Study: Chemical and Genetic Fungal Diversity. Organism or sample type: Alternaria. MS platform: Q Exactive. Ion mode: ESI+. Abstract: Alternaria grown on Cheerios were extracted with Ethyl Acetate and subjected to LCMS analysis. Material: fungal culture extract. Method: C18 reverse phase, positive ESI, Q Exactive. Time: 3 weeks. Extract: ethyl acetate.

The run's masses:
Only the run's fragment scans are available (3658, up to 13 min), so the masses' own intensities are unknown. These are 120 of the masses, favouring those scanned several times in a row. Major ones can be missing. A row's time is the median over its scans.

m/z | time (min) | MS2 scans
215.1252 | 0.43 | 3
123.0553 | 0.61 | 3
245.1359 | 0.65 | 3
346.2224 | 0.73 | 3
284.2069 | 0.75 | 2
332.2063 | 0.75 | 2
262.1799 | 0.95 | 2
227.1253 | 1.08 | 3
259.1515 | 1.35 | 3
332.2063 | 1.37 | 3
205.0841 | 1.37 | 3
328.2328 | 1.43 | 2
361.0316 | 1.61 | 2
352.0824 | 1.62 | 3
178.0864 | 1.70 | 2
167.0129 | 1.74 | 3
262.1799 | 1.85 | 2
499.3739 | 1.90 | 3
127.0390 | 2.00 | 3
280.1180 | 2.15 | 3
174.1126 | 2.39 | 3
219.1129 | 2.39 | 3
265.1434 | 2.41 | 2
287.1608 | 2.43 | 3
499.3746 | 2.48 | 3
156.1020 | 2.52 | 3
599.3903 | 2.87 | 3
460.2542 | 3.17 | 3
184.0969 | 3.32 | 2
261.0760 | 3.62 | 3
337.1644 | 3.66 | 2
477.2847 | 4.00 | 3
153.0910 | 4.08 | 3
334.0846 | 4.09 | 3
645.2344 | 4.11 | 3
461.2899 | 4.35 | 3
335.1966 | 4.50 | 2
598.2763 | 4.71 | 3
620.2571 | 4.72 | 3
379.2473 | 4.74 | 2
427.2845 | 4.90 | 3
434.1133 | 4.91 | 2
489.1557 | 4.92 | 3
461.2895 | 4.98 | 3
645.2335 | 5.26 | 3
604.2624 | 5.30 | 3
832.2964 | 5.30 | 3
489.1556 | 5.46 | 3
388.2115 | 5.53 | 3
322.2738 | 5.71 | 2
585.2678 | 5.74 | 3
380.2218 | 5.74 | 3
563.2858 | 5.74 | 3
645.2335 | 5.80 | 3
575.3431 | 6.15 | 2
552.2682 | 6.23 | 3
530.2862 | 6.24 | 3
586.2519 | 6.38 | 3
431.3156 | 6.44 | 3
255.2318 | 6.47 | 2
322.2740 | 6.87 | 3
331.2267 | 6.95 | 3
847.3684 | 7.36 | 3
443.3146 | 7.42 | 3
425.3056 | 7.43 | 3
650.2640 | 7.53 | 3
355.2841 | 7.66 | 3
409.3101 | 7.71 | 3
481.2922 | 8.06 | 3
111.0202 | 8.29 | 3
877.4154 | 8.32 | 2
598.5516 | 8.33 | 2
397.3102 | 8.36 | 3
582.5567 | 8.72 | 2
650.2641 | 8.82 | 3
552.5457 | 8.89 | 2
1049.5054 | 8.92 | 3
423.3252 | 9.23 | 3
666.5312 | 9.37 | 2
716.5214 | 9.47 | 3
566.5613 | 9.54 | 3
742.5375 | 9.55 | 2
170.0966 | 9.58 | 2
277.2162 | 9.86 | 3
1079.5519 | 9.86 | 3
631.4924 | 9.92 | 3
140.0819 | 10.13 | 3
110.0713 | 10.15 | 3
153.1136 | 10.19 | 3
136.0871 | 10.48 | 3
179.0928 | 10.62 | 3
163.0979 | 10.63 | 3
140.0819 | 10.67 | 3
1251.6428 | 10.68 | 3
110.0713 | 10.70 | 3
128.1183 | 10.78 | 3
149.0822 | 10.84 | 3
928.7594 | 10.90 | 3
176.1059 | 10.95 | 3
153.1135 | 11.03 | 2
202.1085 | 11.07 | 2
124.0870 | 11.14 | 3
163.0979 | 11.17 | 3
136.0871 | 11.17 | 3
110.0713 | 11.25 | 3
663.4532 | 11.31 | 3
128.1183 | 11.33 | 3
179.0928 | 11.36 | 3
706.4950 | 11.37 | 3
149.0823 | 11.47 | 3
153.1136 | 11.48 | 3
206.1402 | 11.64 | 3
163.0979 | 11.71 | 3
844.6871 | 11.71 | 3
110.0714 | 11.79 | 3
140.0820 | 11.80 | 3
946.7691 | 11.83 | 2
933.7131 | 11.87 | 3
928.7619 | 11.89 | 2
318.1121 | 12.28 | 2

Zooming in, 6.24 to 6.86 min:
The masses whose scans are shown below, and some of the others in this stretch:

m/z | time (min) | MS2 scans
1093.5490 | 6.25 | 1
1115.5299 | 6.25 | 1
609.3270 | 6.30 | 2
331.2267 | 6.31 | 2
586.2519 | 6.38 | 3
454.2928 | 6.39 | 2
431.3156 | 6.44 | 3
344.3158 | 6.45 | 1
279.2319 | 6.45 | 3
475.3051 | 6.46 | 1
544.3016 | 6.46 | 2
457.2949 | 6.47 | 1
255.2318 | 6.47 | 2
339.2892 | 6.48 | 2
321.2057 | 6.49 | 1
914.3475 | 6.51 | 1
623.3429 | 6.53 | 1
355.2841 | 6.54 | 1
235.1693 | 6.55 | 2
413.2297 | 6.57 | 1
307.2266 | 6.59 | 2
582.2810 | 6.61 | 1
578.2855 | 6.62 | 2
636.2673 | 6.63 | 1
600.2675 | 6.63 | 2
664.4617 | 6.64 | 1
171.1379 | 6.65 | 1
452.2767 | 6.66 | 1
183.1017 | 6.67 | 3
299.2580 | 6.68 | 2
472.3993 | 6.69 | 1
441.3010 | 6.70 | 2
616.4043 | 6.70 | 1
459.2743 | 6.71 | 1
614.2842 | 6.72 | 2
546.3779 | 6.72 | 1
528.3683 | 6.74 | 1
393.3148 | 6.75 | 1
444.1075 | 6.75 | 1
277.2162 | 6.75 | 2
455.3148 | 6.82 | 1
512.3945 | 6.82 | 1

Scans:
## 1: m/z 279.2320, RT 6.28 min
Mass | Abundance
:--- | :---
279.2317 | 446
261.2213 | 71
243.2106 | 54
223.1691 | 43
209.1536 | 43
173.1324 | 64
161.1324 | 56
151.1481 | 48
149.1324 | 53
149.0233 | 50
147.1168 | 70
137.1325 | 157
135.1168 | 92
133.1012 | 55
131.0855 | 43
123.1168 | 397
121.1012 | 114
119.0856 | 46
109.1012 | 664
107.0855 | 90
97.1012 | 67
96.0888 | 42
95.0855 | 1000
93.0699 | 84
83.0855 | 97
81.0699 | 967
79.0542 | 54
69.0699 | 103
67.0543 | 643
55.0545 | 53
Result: The ion is C18H31O2+.

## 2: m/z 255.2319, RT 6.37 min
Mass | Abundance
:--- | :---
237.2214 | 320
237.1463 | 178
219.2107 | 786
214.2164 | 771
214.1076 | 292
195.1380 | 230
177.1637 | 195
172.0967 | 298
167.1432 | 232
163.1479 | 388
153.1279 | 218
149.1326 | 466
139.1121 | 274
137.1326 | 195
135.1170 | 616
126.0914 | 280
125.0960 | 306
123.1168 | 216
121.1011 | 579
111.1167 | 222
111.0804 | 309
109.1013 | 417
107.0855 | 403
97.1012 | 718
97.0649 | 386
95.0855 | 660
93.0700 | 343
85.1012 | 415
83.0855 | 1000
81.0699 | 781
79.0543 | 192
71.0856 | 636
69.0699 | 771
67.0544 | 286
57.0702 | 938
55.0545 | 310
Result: Fragment formulas: 219.2107 C16H27+, 83.0855 C6H11+, 81.0699 C6H9+, 57.0702 C4H9+. The ion is C16H31O2+.

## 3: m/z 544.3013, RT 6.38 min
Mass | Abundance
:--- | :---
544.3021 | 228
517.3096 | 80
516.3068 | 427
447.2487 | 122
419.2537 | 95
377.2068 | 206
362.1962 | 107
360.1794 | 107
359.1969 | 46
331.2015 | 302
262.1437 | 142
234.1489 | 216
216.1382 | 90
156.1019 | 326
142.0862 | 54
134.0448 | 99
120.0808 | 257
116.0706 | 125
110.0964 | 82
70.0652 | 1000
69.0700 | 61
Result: Ion C29H42N3O7+, likely [M+H]+ of C29H41N3O7; structure open. Likely class: Peptidomimetics.

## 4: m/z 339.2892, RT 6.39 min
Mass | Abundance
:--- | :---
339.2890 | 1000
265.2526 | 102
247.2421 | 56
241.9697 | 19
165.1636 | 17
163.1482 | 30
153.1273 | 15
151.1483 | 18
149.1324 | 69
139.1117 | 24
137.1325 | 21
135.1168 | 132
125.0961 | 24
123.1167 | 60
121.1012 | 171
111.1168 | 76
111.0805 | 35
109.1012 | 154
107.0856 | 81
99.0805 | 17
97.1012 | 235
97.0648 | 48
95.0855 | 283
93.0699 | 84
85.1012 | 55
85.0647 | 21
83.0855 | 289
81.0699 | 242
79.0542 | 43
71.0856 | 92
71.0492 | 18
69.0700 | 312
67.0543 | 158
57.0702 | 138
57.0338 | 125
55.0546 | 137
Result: The ion is C21H39O3+.

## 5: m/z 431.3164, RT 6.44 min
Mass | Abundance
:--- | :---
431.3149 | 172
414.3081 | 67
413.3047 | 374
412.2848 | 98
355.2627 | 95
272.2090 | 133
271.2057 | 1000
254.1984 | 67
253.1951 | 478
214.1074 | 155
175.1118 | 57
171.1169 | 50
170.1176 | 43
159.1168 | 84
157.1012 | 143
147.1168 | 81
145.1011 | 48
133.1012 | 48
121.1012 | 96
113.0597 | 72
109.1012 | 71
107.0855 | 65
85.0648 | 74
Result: Peaks explained: 271.2057 C19H27O+, 253.1951 C19H25+, 157.1012 C12H13+, 121.1012 C9H13+. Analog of diosgenin (CC1CCC2(OC1)OC1CC3C4CC=C5CC(O)CCC5(C)C4CCC3(C)C1C2C); mass difference +15.9949, +O. Likely C27H42O4, observed as [M+H]+. The link is tentative.

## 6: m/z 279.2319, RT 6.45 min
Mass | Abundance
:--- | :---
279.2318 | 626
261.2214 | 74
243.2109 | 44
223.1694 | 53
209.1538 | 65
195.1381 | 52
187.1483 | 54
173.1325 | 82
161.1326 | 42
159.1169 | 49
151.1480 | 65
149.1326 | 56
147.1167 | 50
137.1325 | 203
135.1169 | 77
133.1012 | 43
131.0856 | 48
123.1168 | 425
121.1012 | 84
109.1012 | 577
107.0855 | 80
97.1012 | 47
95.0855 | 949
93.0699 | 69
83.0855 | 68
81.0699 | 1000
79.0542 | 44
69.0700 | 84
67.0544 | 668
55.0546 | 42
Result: Fragments: 109.1012 C8H13+, 95.0855 C7H11+, 81.0699 C6H9+, 67.0544 C5H7+. The ion is C18H31O2+.

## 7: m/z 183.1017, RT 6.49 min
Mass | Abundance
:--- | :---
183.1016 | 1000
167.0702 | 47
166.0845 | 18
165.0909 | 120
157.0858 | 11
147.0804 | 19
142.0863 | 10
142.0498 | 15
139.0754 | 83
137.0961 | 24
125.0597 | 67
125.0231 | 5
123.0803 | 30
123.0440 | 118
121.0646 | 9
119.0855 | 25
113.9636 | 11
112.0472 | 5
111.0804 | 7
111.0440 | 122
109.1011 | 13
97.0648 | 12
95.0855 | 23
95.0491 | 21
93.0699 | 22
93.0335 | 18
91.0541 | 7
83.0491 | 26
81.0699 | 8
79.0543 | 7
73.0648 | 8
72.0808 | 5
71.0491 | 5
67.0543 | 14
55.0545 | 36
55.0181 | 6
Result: The ion is C10H15O3+.

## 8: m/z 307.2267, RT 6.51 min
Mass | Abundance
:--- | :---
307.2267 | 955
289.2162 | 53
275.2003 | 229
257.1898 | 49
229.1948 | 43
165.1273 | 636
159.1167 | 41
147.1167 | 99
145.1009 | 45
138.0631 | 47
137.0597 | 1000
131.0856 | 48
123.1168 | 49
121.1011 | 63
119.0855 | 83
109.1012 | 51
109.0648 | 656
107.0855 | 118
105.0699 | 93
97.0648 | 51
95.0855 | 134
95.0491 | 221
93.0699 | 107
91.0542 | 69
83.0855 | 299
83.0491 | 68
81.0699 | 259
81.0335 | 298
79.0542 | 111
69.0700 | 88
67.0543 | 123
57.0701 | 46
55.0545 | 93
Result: Fragment formulas: 165.1273 C11H17O+, 137.0597 C8H9O2+, 109.0648 C7H9O+, 83.0855 C6H11+. The ion is C19H31O3+.

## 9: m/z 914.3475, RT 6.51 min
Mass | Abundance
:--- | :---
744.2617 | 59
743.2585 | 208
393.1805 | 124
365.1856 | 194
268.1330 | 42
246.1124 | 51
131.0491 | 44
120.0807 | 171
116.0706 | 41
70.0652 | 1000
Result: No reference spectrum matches. Formula: undetermined. Fragments with one fitting formula: 120.0807 C8H10N+, 70.0652 C4H8N+. Often a marker: 120.0807 (phenylalanine immonium), 70.0652 (proline immonium); isomers are possible.

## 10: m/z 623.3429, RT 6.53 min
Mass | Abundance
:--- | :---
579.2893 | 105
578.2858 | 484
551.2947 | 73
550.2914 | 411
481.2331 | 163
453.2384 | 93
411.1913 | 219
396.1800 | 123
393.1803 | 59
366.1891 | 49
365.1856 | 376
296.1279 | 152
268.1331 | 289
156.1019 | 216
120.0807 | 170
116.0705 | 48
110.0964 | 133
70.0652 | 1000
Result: Peaks explained: 578.2858 C32H40N3O7+, 70.0652 C4H8N+. Best ion formula, uncertain: C34H47N4O7+.

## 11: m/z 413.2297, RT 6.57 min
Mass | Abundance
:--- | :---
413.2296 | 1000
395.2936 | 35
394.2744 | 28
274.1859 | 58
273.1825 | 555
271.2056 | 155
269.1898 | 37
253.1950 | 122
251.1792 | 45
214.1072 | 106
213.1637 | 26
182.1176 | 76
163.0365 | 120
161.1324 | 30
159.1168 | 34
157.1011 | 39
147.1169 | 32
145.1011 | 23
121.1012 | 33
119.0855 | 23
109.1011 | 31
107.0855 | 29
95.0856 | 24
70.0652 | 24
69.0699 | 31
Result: Ion C23H34NaO5+, likely [M+Na]+ of C23H34O5; structure open.

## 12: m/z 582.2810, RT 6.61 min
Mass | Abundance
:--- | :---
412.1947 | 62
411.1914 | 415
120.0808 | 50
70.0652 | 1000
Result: Best ion formula, uncertain: C31H40N3O8+. This ion alone may not settle the call.

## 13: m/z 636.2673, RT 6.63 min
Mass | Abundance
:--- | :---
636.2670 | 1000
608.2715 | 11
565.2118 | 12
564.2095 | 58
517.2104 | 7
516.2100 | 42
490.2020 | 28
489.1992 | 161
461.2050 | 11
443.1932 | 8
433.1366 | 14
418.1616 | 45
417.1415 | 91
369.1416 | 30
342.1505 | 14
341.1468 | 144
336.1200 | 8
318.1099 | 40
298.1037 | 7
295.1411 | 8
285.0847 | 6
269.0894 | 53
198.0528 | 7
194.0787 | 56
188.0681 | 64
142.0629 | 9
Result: Ion C35H39N3NaO7+, likely [M+Na]+ of C35H39N3O7; structure open. This ion alone may not settle the call.

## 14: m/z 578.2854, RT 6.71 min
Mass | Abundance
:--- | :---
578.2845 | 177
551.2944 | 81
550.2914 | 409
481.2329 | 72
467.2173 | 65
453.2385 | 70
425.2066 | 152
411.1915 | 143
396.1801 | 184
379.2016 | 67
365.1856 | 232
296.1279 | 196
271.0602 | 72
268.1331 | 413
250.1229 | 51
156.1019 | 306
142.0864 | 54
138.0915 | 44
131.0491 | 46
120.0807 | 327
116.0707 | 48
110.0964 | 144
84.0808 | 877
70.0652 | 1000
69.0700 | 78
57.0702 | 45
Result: Assigned ions: 550.2914 C31H40N3O6+, 268.1331 C17H18NO2+, 156.1019 C8H14NO2+, 120.0807 C8H10N+, 84.0808 C5H10N+, 70.0652 C4H8N+. Ion C32H40N3O7+, likely [M+H]+ of C32H39N3O7; structure open. Likely class: Peptidomimetics.

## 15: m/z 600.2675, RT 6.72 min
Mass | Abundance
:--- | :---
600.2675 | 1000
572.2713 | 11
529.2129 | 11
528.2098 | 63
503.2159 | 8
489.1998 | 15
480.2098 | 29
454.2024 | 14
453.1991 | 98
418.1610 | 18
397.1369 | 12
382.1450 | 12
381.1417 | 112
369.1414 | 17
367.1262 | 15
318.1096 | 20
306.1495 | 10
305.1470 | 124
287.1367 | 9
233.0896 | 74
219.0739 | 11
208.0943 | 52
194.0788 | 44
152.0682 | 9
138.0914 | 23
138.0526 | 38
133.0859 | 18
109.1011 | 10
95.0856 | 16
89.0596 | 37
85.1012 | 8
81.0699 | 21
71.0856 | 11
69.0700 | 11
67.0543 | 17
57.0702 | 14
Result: Comes out with scan 14, and the two masses fit one molecule, C32H39N3O7, as [M+H]+ there and [M+Na]+ here. So this ion is probably C32H39N3NaO7+.

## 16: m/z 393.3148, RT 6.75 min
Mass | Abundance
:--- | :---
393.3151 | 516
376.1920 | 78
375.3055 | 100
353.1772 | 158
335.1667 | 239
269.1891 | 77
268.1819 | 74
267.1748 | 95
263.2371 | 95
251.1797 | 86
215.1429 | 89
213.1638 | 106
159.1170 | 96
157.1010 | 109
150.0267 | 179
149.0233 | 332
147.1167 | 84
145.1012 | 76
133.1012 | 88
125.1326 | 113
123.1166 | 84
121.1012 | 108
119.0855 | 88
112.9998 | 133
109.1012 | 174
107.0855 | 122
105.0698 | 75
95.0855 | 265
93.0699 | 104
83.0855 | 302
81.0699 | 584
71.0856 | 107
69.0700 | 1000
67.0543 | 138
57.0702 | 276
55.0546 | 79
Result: Fragment formulas: 83.0855 C6H11+, 81.0699 C6H9+, 69.0700 C5H9+, 57.0702 C4H9+. Ion C28H41O+, likely [M+H-2H2O]+ of C28H44O3; structure open. Likely class: Steroids and steroid derivatives.

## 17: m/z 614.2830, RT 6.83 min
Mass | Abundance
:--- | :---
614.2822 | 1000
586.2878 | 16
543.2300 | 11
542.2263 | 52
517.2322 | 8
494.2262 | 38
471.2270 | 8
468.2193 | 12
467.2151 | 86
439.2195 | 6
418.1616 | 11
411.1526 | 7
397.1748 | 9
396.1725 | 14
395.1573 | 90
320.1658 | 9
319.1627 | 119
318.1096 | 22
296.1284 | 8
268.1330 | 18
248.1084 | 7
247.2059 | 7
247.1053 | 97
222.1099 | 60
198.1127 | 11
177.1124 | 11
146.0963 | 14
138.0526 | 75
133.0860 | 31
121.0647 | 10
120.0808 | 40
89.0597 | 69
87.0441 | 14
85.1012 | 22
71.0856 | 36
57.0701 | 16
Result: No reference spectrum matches. Formula: undetermined. Mass differences fit CO to 586.2878. Fragments with one fitting formula: 133.0860 C6H13O3+, 120.0808 C8H10N+, 89.0597 C4H9O2+, 85.1012 C6H13+, 71.0856 C5H11+. Often a marker: 133.0860 (polyethylene glycol unit), 120.0808 (phenylalanine immonium), 89.0597 (polyethylene glycol unit); isomers are possible.

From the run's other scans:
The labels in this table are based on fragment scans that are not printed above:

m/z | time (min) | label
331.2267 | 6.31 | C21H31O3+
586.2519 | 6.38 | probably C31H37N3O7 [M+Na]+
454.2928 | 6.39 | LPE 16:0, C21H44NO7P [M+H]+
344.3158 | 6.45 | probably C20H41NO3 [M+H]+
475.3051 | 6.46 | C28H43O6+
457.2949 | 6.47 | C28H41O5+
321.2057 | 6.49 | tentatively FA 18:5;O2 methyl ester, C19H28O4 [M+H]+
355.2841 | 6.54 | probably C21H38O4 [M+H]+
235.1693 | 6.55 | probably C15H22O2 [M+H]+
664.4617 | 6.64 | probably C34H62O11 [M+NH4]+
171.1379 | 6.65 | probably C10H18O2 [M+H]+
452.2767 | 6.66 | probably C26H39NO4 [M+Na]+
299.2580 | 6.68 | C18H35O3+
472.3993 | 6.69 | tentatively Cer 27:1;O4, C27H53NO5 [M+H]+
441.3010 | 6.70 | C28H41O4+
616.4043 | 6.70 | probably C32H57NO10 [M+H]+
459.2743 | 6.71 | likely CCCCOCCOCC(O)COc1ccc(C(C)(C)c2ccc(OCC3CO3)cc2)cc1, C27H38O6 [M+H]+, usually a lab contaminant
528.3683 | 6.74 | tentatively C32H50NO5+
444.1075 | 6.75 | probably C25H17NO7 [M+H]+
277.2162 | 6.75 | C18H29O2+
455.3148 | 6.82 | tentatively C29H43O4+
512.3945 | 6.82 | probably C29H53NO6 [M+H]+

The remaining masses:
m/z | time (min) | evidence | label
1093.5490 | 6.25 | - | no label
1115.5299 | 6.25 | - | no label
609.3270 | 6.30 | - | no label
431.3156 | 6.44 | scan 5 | probably C27H42O4 [M+H]+
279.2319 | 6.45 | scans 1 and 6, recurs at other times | C18H31O2+ (perhaps background, or a peak's tail)
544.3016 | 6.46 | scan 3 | probably C29H41N3O7 [M+H]+
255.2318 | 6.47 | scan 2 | C16H31O2+
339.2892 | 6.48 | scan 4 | C21H39O3+
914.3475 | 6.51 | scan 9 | no label
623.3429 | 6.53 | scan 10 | tentatively C34H47N4O7+
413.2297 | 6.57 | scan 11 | probably C23H34O5 [M+Na]+
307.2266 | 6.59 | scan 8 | C19H31O3+
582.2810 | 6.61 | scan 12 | tentatively C31H40N3O8+
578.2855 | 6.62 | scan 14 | probably C32H39N3O7 [M+H]+
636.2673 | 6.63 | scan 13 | probably C35H39N3O7 [M+Na]+
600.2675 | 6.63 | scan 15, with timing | probably [M+Na]+ of the molecule that gives 578.2855 (C32H39N3O7)
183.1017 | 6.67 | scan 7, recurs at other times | C10H15O3+ (perhaps background, or a peak's tail)
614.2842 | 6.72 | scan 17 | no label
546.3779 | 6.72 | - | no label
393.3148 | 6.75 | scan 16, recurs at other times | probably C28H44O3 [M+H-2H2O]+ (perhaps background, or a peak's tail)

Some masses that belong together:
- At 6.62 min, 2 masses probably come from one molecule, C32H39N3O7: 578.2855 [M+H]+ and 600.2675 [M+Na]+.